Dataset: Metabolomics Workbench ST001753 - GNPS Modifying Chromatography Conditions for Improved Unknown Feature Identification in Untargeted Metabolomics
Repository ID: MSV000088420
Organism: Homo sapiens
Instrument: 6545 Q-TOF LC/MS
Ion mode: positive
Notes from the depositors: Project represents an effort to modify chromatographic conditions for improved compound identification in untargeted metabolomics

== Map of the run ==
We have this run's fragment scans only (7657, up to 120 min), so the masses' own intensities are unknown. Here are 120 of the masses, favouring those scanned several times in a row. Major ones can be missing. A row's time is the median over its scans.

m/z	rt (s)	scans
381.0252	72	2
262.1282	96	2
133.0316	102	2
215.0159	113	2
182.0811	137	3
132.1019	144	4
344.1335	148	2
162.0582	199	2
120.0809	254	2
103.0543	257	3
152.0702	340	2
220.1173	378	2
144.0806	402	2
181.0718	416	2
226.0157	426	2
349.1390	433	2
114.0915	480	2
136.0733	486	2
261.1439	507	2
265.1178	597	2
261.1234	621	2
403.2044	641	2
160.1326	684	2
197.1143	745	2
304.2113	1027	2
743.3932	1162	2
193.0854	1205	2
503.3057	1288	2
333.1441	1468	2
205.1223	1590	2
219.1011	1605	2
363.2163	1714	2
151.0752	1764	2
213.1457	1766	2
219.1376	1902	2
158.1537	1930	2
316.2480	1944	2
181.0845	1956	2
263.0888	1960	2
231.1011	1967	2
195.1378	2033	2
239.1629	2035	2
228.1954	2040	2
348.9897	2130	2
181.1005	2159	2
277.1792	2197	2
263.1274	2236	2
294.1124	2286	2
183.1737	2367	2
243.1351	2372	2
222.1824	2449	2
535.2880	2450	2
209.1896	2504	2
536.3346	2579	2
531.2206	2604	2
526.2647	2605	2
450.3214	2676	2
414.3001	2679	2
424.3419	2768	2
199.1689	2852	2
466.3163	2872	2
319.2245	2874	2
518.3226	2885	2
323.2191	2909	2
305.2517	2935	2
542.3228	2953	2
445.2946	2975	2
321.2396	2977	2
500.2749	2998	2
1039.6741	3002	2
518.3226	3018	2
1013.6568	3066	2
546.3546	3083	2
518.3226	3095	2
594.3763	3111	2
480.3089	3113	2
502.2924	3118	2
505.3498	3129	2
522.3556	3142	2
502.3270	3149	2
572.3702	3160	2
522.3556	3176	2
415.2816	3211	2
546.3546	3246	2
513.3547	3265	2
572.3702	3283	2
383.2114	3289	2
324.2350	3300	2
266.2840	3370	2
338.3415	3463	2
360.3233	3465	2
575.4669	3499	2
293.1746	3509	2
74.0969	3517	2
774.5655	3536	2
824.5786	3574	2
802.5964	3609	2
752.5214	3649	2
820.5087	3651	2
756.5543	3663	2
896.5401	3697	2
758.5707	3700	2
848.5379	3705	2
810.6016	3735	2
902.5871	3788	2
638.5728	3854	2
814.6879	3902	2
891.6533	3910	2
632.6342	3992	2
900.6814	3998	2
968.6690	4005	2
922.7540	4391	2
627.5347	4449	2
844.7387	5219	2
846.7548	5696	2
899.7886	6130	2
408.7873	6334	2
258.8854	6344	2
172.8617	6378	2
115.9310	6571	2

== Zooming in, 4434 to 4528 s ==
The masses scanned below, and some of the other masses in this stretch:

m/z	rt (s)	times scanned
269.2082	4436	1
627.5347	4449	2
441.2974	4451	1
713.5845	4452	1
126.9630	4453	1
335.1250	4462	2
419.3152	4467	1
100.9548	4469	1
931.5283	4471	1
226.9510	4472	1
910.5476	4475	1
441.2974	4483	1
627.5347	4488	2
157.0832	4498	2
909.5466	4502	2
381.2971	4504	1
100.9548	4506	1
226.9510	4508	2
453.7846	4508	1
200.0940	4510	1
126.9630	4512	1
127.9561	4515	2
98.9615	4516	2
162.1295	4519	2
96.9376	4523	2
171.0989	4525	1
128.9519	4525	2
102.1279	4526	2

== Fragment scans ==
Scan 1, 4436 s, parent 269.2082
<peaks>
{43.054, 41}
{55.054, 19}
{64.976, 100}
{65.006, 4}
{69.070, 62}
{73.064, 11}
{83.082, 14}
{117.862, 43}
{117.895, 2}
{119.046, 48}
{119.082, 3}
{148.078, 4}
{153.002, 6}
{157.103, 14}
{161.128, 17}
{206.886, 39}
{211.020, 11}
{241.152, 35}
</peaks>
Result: Ion formula probably C14H30NaO3+. Some main peaks are unassigned, so the spectrum may be mixed.

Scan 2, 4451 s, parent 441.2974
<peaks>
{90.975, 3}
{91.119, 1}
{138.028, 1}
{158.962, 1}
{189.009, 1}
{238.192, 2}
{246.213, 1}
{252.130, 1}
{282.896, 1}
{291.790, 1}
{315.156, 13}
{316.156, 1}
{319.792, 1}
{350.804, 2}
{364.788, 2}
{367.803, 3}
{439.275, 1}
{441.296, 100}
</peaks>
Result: Ion formula probably C26H42NaO4+. The call may need more than this one scan.
Peak formulas, by exact mass:
- 441.296: C26H42NaO4+ (precursor)
- 315.156: C17H24NaO4+
Possible structures for C26H42O4 [M+Na]+ (probability):
- Diisononyl phthalate, CC(C)CCCCCCOC(=O)c1ccccc1C(=O)OCCCCCCC(C)C, p=0.46
- Bis(3,5,5-trimethylhexyl) phthalate, CC(CCOC(=O)c1ccccc1C(=O)OCCC(C)CC(C)(C)C)CC(C)(C)C, p=0.03
- Dinonyl phthalate, CCCCCCCCCOC(=O)c1ccccc1C(=O)OCCCCCCCCC, p=0.03
- something else, p=0.48

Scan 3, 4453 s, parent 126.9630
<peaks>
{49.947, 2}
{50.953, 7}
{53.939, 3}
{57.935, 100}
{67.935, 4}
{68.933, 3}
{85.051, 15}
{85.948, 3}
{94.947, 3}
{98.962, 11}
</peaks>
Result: Likely inorganic or metal-containing ion.

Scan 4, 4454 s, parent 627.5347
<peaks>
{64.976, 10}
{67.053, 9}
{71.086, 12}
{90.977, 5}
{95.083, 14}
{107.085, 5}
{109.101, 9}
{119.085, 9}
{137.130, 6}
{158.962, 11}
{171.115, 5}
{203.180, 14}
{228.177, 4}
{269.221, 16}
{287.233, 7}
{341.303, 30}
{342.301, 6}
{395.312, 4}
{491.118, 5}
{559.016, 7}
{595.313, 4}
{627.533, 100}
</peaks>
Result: Ion formula probably C41H71O4+.

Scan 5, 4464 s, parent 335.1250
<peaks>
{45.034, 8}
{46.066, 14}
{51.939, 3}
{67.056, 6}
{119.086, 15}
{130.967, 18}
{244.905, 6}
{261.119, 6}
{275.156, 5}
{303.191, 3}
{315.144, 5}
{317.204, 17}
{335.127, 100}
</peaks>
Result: By mass alone: 119.086 C9H11+, 46.066 C2H8N+, 45.034 C2H5O+. No confident formula. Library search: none.

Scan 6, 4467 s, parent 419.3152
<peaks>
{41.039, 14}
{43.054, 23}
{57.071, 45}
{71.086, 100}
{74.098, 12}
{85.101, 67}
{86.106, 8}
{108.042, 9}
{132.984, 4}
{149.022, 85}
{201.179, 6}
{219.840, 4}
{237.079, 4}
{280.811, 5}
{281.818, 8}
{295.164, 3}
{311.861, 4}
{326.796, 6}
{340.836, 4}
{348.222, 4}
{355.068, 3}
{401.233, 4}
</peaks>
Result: Ion formula probably C26H43O4+. The call may need more than this one scan.
Peak formulas, by exact mass:
- 85.101: C6H13+
- 71.086: C5H11+
- 43.054: C3H7+
- 41.039: C3H5+

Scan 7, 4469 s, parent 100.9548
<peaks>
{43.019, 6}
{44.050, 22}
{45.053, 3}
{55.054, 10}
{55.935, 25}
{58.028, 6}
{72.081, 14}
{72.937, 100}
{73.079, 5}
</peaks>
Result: Mass differences fit CH3NO to 55.935. No confident formula. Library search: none.

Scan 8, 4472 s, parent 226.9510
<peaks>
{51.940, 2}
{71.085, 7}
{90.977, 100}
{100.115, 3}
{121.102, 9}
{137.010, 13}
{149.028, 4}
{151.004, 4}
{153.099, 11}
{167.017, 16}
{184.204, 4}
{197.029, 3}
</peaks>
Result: No confident formula. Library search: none.

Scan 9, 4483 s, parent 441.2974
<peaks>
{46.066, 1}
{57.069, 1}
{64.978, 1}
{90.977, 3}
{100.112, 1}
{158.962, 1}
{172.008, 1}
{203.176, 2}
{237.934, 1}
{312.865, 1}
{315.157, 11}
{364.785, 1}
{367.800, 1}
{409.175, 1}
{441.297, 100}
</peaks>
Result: Ion C26H42NaO4+, likely [M+Na]+ of C26H42O4; structure open. Class: Benzene and substituted derivatives.
Peak formulas, by exact mass:
- 441.297: C26H42NaO4+ (precursor)
- 315.157: C17H24NaO4+
- 57.069: C4H9+

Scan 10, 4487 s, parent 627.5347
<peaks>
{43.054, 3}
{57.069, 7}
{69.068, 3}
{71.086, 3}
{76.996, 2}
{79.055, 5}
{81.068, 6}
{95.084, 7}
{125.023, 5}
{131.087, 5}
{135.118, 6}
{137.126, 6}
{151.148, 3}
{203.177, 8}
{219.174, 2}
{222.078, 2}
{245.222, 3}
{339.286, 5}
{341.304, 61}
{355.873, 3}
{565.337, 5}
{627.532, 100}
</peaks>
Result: Ion formula probably C41H71O4+. A better scan would help confirm this.
Peak formulas, by exact mass:
- 627.532: C41H71O4+ (precursor)
- 341.304: C21H41O3+
- 151.148: C11H19+
- 125.023: C6H5O3+
- 79.055: C6H7+
- 71.086: C5H11+
- 57.069: C4H9+
- 43.054: C3H7+

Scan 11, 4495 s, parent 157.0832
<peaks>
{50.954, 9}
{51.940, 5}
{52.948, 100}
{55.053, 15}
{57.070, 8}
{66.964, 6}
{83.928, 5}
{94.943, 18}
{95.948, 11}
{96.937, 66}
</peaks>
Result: Likely inorganic or metal-containing ion.

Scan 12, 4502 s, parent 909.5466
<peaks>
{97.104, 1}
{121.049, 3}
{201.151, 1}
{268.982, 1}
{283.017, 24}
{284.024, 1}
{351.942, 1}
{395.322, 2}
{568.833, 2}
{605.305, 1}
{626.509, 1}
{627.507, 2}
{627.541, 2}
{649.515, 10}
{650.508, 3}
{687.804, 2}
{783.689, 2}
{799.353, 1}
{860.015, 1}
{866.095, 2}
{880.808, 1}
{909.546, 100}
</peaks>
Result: Ion C47H83NaO13P+, likely [M+Na]+ of C47H83O13P; structure open. Class: Glycerophospholipids.
Peak formulas, by exact mass:
- 909.546: C47H83NaO13P+ (precursor)
- 627.541: C36H77NaO4P+
- 283.017: C6H13NaO9P+
- 268.982: C8H7NaO7P+
- 121.049: C4H9O4+

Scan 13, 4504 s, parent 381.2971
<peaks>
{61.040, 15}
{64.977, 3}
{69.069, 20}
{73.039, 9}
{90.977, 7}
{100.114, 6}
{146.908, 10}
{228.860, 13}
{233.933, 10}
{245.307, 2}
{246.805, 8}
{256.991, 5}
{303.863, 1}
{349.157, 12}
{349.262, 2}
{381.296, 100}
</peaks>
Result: By mass alone: 73.039 C2H5N2O+, 69.069 C5H9+. No confident formula. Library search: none.

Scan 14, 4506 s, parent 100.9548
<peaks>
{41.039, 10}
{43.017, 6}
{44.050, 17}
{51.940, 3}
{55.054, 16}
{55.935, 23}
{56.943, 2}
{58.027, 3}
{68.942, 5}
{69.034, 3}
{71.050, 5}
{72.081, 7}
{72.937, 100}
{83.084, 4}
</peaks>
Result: No confident formula. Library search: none.

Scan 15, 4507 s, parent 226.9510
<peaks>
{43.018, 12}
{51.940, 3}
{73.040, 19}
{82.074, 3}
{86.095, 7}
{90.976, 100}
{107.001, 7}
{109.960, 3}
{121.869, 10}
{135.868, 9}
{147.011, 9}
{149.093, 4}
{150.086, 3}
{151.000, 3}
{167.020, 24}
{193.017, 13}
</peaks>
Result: By mass alone: 43.018 C2H3O+. No confident formula. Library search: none.

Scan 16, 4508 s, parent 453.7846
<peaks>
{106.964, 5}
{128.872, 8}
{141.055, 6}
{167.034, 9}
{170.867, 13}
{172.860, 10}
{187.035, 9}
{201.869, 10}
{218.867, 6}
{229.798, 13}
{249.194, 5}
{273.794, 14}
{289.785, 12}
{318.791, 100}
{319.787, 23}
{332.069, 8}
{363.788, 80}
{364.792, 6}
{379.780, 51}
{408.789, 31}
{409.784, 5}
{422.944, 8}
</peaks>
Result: Likely inorganic or metal-containing ion.

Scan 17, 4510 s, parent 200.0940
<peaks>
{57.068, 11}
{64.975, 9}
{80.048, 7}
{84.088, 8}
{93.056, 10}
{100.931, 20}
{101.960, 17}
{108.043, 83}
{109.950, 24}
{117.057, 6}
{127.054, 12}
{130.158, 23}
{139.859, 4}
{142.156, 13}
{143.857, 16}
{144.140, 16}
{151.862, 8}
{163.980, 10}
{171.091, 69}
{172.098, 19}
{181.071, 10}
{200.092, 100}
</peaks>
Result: By mass alone: 171.091 C11H11N2+, 127.054 C10H7+. No confident formula. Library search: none.

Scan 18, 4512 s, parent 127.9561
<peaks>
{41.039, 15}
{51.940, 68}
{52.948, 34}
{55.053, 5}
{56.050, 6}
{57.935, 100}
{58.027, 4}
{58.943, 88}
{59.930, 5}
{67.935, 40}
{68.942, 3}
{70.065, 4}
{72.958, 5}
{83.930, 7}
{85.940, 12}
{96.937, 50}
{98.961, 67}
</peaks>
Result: Likely inorganic or metal-containing ion.

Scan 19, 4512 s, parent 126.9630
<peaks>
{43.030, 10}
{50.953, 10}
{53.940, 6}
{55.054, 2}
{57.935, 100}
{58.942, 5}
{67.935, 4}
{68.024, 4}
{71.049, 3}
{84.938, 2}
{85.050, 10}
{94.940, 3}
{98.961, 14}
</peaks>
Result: Likely inorganic or metal-containing ion.

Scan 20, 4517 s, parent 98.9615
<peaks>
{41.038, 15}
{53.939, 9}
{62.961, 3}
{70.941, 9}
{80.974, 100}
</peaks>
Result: Likely inorganic or metal-containing ion.

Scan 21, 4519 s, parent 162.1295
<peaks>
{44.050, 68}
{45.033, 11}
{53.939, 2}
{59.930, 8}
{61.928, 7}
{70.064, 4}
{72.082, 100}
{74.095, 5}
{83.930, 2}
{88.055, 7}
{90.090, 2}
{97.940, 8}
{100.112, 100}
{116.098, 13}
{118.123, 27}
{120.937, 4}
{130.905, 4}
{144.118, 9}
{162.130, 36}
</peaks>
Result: By mass alone: 100.112 C6H14N+, 44.050 C2H6N+. No confident formula. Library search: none.

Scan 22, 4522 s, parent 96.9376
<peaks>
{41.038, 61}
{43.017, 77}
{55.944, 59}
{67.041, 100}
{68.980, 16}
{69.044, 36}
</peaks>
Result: No confident formula. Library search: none.

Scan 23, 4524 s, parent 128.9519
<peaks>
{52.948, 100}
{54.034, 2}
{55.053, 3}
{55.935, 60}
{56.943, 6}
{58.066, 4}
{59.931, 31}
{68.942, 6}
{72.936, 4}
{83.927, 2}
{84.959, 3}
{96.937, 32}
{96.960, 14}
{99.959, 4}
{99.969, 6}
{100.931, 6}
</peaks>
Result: Likely inorganic or metal-containing ion.

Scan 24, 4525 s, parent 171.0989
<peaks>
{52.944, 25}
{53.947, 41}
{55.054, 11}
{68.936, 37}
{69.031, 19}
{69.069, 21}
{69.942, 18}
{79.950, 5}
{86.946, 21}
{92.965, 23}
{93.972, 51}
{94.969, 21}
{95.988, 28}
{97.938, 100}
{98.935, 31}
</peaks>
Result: By mass alone: 69.069 C5H9+, 55.054 C4H7+. No confident formula. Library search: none.

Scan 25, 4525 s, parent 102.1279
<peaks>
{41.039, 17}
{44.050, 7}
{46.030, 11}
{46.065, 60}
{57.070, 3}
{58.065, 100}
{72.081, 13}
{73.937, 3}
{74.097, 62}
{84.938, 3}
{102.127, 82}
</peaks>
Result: Tentatively Triethylamine, CCN(CC)CC or a related isomer (C6H15N, [M+H]+). Class: Organonitrogen compounds.
Peak formulas, by exact mass:
- 102.127: C6H16N+ (precursor)
- 74.097: C4H12N+
- 72.081: C4H10N+
- 58.065: C3H8N+
- 46.065: C2H8N+
- 44.050: C2H6N+
- 41.039: C3H5+
Possible structures for C6H15N [M+H]+ (probability):
- Triethylamine, CCN(CC)CC, p=0.48
- something else, p=0.52

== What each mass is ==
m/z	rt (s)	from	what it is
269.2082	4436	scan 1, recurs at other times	tentatively C14H30NaO3+ (the spectrum may be mixed) (perhaps background, or a peak's tail)
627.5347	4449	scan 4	tentatively C41H71O4+
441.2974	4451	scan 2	tentatively C26H42NaO4+
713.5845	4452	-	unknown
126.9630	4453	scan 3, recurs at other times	probably an inorganic or metal-containing ion (perhaps background, or a peak's tail)
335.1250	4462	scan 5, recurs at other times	unknown (perhaps background, or a peak's tail)
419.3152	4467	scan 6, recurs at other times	tentatively C26H43O4+ (perhaps background, or a peak's tail)
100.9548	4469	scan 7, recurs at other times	unknown (perhaps background, or a peak's tail)
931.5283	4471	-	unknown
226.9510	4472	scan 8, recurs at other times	unknown (perhaps background, or a peak's tail)
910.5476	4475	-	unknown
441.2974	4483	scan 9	probably C26H42O4 [M+Na]+
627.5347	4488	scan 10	tentatively C41H71O4+
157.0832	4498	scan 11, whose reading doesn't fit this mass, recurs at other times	unknown (perhaps background, or a peak's tail)
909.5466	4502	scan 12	probably C47H83O13P [M+Na]+
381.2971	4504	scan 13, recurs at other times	unknown (perhaps background, or a peak's tail)
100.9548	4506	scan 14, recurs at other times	unknown (perhaps background, or a peak's tail)
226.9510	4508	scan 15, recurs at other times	unknown (perhaps background, or a peak's tail)
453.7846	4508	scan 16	probably an inorganic or metal-containing ion
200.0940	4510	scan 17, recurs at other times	unknown (perhaps background, or a peak's tail)
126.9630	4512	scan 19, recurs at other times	probably an inorganic or metal-containing ion (perhaps background, or a peak's tail)
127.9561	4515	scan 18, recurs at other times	probably an inorganic or metal-containing ion (perhaps background, or a peak's tail)
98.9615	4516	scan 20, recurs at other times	probably an inorganic or metal-containing ion (perhaps background, or a peak's tail)
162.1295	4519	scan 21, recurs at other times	unknown (perhaps background, or a peak's tail)
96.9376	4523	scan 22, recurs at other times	unknown (perhaps background, or a peak's tail)
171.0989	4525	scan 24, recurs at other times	unknown (perhaps background, or a peak's tail)
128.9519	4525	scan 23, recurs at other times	probably an inorganic or metal-containing ion (perhaps background, or a peak's tail)
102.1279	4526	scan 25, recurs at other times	tentatively Triethylamine or an isomer, C6H15N [M+H]+, usually a lab contaminant (perhaps background, or a peak's tail)